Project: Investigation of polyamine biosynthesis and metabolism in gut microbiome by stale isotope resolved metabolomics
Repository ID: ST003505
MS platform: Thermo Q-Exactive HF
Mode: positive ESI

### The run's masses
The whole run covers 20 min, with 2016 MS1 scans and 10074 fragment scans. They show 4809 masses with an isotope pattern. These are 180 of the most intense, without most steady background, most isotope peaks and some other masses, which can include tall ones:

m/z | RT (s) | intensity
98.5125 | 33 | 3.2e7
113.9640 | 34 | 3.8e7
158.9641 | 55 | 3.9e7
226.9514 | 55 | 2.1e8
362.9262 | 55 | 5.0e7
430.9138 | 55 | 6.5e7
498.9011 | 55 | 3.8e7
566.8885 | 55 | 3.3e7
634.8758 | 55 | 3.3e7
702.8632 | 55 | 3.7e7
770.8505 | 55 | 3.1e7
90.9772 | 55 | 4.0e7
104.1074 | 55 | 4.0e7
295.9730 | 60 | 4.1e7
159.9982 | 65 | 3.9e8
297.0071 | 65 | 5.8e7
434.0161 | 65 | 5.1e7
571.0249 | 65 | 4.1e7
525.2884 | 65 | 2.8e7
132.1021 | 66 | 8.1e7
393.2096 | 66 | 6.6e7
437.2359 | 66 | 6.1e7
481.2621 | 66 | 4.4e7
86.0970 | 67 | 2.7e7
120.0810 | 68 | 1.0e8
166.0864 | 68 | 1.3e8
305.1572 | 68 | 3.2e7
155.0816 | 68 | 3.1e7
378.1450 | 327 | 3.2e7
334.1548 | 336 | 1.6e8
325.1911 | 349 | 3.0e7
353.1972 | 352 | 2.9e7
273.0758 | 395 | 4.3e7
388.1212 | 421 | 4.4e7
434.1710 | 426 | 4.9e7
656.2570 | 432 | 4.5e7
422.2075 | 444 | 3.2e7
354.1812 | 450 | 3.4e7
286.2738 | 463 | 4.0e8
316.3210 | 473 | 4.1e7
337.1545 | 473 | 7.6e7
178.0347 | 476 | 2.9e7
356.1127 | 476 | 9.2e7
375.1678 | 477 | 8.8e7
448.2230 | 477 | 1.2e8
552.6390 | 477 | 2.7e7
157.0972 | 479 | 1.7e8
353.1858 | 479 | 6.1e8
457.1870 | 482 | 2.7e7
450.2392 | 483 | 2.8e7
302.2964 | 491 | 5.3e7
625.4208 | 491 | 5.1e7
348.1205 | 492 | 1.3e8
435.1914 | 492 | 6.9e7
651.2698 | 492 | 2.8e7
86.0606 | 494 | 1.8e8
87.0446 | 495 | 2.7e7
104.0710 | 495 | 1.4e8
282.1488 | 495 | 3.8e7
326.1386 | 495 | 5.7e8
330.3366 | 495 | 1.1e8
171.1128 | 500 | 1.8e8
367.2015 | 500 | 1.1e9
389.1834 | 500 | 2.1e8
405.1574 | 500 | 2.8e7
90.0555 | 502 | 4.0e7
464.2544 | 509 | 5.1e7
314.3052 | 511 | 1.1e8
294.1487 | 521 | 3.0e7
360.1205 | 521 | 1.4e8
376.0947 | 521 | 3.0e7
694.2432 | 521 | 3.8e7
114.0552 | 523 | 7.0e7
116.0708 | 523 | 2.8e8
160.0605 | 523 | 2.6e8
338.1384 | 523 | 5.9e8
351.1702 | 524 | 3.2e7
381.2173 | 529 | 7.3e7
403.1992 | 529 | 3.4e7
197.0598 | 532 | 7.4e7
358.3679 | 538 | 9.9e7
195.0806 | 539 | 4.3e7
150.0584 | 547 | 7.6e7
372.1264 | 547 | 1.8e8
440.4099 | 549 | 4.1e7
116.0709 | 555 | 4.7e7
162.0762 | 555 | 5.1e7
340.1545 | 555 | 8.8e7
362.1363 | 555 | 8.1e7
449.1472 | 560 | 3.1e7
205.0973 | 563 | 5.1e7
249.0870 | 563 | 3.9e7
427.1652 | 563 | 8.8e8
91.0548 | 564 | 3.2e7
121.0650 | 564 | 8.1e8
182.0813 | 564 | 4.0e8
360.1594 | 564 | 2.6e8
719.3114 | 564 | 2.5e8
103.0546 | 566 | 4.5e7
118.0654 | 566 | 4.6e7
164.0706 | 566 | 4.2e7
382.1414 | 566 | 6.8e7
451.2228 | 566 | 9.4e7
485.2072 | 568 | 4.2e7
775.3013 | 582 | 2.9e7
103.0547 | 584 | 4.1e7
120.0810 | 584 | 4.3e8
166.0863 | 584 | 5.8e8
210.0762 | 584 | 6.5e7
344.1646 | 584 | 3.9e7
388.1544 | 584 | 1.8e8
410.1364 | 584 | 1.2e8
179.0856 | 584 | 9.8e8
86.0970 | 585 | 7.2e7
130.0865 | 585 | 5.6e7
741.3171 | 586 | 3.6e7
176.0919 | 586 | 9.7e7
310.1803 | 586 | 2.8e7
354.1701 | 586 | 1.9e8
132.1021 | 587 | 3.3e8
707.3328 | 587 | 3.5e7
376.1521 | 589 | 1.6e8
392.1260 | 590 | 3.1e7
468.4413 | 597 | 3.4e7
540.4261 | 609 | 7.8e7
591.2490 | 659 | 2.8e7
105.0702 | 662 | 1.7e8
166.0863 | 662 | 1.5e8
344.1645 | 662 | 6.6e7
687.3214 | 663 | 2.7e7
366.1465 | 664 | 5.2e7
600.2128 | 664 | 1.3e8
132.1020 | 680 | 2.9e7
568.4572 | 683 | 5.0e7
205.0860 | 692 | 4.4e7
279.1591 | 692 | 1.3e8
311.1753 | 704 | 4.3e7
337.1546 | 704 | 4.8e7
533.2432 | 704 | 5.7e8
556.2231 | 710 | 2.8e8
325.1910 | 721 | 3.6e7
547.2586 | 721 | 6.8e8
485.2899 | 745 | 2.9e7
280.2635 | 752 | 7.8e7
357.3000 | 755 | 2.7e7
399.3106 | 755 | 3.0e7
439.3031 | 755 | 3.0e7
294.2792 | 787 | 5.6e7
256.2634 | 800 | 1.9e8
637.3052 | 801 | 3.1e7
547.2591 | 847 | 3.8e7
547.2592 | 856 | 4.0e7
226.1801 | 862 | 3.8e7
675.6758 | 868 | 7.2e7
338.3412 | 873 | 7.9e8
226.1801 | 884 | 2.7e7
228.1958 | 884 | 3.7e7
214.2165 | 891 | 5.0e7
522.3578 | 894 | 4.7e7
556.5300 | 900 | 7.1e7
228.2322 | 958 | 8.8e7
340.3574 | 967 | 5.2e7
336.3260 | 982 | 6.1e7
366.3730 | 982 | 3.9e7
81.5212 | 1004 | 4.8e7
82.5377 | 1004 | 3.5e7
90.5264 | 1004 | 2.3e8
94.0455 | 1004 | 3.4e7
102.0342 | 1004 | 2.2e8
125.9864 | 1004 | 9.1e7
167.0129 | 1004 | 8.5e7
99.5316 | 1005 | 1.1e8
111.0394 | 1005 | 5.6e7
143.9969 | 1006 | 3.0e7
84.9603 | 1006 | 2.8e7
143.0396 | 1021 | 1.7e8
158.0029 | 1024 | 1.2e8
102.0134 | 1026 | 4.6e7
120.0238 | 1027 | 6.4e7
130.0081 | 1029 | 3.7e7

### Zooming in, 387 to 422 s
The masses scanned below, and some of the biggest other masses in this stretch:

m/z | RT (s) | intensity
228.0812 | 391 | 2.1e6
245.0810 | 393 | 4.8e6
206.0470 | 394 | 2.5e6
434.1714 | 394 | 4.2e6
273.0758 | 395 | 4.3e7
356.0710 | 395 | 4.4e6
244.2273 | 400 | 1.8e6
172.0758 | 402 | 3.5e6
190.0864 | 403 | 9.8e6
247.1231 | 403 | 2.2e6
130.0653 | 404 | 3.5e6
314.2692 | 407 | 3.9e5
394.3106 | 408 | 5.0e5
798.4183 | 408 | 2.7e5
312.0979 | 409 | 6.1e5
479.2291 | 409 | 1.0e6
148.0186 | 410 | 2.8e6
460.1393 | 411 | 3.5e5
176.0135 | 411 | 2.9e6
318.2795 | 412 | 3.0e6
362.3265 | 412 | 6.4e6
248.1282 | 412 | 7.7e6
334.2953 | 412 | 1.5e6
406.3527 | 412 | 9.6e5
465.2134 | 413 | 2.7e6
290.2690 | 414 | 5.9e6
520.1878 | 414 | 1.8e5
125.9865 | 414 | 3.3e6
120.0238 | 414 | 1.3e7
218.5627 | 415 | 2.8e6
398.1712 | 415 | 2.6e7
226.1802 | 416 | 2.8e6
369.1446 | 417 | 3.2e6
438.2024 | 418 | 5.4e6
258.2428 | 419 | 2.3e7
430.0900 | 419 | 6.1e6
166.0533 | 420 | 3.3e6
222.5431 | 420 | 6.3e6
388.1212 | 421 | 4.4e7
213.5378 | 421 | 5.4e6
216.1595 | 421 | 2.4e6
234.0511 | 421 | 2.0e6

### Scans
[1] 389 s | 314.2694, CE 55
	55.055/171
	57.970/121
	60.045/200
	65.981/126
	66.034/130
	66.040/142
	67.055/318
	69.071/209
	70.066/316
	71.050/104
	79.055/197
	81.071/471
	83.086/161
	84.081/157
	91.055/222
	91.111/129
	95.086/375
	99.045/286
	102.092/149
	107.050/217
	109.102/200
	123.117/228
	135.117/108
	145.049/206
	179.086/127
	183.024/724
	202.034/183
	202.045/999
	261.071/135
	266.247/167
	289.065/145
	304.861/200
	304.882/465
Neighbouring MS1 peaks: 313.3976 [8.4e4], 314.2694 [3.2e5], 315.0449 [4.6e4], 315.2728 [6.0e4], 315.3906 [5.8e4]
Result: Best ion formula, uncertain: C18H36NO3+. Likely class: Fatty Acyls.
Peak formulas, by exact mass:
- 55.055: C4H7+
- 67.055: C5H7+
- 69.071: C5H9+
- 71.050: C4H7O+
- 79.055: C6H7+
- 81.071: C6H9+
- 83.086: C6H11+
- 91.055: C7H7+
- 95.086: C7H11+
- 99.045: C5H7O2+
- 107.050: C7H7O+
- 109.102: C8H13+
- 123.117: C9H15+
- 135.117: C10H15+

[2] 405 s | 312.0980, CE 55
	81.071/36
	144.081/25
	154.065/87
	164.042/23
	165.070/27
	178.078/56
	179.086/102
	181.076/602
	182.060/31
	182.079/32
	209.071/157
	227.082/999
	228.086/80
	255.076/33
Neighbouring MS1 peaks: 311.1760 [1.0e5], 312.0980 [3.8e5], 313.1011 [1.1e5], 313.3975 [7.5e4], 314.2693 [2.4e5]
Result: Ion C16H14N3O4+, likely [M+H]+ of C16H13N3O4; structure open.
Peak formulas, by exact mass:
- 154.065: C11H8N+
- 179.086: C14H11+
- 181.076: C12H9N2+
- 227.082: C13H11N2O2+ loss of C3H3NO2
Ranked candidates for C16H13N3O4 [M+H]+:
- CC(=O)c1nc(C(=O)NCC(=O)O)cc2c1[nH]c1ccccc12 (in silico) 17%
- other 83%

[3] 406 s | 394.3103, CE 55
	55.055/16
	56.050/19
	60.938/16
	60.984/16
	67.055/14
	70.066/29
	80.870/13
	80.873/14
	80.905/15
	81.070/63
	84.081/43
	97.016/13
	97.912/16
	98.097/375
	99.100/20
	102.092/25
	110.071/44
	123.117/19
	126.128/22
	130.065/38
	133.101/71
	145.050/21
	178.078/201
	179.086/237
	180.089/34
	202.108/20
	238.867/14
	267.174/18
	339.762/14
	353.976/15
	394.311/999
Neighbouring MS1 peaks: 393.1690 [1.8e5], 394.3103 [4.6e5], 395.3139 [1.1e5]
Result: Ion C27H40NO+, likely [M+H]+ of C27H39NO; structure open.
Peak formulas, by exact mass:
- 55.055: C4H7+
- 56.050: C3H6N+
- 70.066: C4H8N+
- 81.070: C6H9+
- 84.081: C5H10N+
- 98.097: C6H12N+
- 102.092: C5H12NO+
- 123.117: C9H15+
- 126.128: C8H16N+
- 130.065: C9H8N+
- 133.101: C10H13+
- 178.078: C14H10+•
- 179.086: C14H11+
- 394.311: precursor

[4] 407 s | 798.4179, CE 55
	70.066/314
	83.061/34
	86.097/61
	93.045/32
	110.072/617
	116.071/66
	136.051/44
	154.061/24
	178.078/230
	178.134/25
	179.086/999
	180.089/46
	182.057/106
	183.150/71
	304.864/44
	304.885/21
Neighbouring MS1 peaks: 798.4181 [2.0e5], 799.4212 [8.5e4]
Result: Low-mass fragments fit 116.071 C5H10NO2+, 110.072 C5H8N3+, 86.097 C5H12N+, 70.066 C4H8N+. Possible markers: 110.072 (histidine immonium), 70.066 (proline immonium).

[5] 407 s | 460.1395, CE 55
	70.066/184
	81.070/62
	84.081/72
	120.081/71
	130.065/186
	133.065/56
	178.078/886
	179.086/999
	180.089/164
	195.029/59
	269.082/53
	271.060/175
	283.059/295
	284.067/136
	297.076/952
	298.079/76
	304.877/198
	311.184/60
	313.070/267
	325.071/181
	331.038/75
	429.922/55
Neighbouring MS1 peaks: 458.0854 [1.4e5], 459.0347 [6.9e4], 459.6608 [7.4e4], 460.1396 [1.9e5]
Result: Best ion formula, uncertain: C26H22NO7+.
Peak formulas, by exact mass:
- 70.066: C4H8N+
- 81.070: C6H9+
- 84.081: C5H10N+
- 120.081: C8H10N+
- 130.065: C9H8N+
- 133.065: C9H9O+
- 178.078: C14H10+•
- 179.086: C14H11+
- 195.029: C9H7O5+
- 269.082: C16H13O4+
- 271.060: C15H11O5+
- 325.071: C18H13O6+

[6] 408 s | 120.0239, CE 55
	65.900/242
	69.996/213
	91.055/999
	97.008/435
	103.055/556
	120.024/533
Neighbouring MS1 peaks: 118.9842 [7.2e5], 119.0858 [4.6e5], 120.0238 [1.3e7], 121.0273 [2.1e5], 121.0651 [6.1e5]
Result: No confident match or formula.

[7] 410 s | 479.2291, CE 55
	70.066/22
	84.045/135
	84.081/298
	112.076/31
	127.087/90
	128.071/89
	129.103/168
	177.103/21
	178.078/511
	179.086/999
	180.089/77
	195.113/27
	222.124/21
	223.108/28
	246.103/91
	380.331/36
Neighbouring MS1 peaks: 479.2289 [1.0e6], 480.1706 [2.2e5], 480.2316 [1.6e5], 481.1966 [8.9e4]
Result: Best ion formula, uncertain: C26H31N4O5+.
Peak formulas, by exact mass:
- 84.045: C4H6NO+
- 84.081: C5H10N+
- 127.087: C6H11N2O+
- 128.071: C6H10NO2+
- 129.103: C6H13N2O+
- 178.078: C14H10+•
- 179.086: C14H11+
- 246.103: C16H12N3+

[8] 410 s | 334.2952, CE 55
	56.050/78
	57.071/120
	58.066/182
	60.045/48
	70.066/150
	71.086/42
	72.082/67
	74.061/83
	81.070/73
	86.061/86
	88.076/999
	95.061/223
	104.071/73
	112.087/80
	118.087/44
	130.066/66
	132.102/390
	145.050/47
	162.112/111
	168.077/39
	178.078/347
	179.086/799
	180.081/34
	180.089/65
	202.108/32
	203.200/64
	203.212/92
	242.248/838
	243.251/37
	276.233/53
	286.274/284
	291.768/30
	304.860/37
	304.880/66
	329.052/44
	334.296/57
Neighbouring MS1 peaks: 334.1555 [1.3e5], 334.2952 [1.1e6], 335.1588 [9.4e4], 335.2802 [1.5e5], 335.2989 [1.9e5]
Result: The ion is C18H40NO4+.

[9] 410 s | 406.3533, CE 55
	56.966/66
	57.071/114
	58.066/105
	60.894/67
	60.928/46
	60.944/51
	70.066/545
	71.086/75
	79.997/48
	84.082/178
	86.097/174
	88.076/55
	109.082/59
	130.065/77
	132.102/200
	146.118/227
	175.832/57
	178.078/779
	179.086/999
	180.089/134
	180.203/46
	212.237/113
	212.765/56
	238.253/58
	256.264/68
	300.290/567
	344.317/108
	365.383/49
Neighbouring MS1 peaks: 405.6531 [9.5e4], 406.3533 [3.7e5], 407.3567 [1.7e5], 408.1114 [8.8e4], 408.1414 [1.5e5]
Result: Best ion formula, uncertain: C22H48NO5+.

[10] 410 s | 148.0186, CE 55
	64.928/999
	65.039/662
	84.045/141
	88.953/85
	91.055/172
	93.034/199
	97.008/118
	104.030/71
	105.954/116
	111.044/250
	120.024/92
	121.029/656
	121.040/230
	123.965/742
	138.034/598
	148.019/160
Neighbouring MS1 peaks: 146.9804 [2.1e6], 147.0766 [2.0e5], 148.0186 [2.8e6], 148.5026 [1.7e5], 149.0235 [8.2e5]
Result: Low-mass fragments fit 84.045 C4H6NO+, 65.039 C5H5+.

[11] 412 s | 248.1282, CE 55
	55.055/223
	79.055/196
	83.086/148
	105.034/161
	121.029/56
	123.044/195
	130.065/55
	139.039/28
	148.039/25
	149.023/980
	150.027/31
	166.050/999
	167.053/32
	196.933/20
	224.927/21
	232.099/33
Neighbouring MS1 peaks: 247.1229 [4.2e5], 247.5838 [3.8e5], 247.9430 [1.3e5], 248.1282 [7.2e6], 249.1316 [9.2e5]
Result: Ion C14H18NO3+, likely [M+H]+ of C14H17NO3; structure open. Likely class: Benzene and substituted derivatives.
Peak formulas, by exact mass:
- 55.055: C4H7+
- 79.055: C6H7+
- 83.086: C6H11+
- 105.034: C7H5O+
- 121.029: C7H5O2+
- 123.044: C7H7O2+
- 130.065: C9H8N+
- 149.023: C8H5O3+ loss of C6H13N
- 166.050: C8H8NO3+ loss of C6H10

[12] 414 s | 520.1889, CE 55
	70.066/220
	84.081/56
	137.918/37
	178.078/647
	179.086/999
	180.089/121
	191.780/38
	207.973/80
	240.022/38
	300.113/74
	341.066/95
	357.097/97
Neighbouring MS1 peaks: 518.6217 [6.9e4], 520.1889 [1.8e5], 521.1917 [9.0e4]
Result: Low-mass fragments fit 84.081 C5H10N+, 70.066 C4H8N+. Possible markers: 70.066 (proline immonium).

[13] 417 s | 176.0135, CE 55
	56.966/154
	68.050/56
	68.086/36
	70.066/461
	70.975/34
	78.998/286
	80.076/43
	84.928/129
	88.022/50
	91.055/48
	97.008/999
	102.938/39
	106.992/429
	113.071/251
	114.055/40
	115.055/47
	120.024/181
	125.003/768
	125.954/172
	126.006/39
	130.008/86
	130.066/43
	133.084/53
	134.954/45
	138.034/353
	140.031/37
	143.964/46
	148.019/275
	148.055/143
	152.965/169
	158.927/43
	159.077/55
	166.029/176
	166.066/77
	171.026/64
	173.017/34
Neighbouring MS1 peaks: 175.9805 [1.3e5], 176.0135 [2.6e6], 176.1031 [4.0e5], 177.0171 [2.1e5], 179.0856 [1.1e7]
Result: Losses from the precursor: CO to 148.019. Low-mass fragments fit 68.050 C4H6N+.

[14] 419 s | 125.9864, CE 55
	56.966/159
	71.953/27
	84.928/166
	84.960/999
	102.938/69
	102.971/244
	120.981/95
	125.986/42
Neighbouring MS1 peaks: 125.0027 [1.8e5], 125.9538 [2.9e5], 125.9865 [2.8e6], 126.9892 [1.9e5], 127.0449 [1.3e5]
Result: Reads as calcium adduct ion (CaC3H4NO2+).

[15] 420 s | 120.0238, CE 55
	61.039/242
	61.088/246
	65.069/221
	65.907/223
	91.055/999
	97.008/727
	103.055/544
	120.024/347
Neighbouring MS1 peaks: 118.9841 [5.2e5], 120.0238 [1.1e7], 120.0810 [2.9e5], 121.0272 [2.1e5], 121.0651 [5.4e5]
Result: Not annotated.

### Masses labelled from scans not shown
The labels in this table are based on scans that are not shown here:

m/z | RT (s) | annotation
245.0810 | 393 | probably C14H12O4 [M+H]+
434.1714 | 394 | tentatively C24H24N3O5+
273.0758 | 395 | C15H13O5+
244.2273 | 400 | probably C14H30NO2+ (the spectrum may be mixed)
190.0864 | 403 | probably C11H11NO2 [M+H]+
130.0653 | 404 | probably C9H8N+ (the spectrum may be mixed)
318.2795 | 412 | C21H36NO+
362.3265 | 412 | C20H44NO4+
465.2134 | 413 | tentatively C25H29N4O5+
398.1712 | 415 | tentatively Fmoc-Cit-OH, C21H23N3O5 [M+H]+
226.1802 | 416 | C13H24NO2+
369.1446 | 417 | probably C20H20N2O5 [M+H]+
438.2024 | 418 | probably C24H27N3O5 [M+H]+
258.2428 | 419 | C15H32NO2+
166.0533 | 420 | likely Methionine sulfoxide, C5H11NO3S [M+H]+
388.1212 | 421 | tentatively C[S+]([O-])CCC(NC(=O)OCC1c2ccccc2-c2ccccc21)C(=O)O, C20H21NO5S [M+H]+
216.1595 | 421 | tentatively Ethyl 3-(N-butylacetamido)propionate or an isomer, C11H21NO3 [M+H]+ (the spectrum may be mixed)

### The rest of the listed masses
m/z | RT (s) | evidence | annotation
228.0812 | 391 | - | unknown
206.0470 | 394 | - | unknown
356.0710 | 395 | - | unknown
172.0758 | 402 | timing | probably [M+H-H2O]+ of the molecule that gives 190.0864 (C11H11NO2)
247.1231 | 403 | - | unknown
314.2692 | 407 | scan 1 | tentatively C18H36NO3+
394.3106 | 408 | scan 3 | probably C27H39NO [M+H]+
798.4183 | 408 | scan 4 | unknown
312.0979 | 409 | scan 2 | probably C16H13N3O4 [M+H]+
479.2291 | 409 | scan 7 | tentatively C26H31N4O5+
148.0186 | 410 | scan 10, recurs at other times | unknown (perhaps background, or a peak's tail)
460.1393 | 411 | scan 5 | tentatively C26H22NO7+
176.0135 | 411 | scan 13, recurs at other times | unknown (perhaps background, or a peak's tail)
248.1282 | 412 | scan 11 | probably C14H17NO3 [M+H]+
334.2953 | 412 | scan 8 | probably C18H40NO4+
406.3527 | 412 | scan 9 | tentatively C22H48NO5+
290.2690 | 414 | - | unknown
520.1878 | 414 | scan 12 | unknown
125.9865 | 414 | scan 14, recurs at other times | probably a calcium adduct ion (perhaps background, or a peak's tail)
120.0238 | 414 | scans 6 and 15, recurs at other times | unknown (perhaps background, or a peak's tail)
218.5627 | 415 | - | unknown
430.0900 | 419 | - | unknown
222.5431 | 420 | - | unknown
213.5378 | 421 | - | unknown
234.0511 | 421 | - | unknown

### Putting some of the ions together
- At 403 s, 2 masses probably come from one molecule, C11H11NO2: 190.0864 [M+H]+ and 172.0758 [M+H-H2O]+.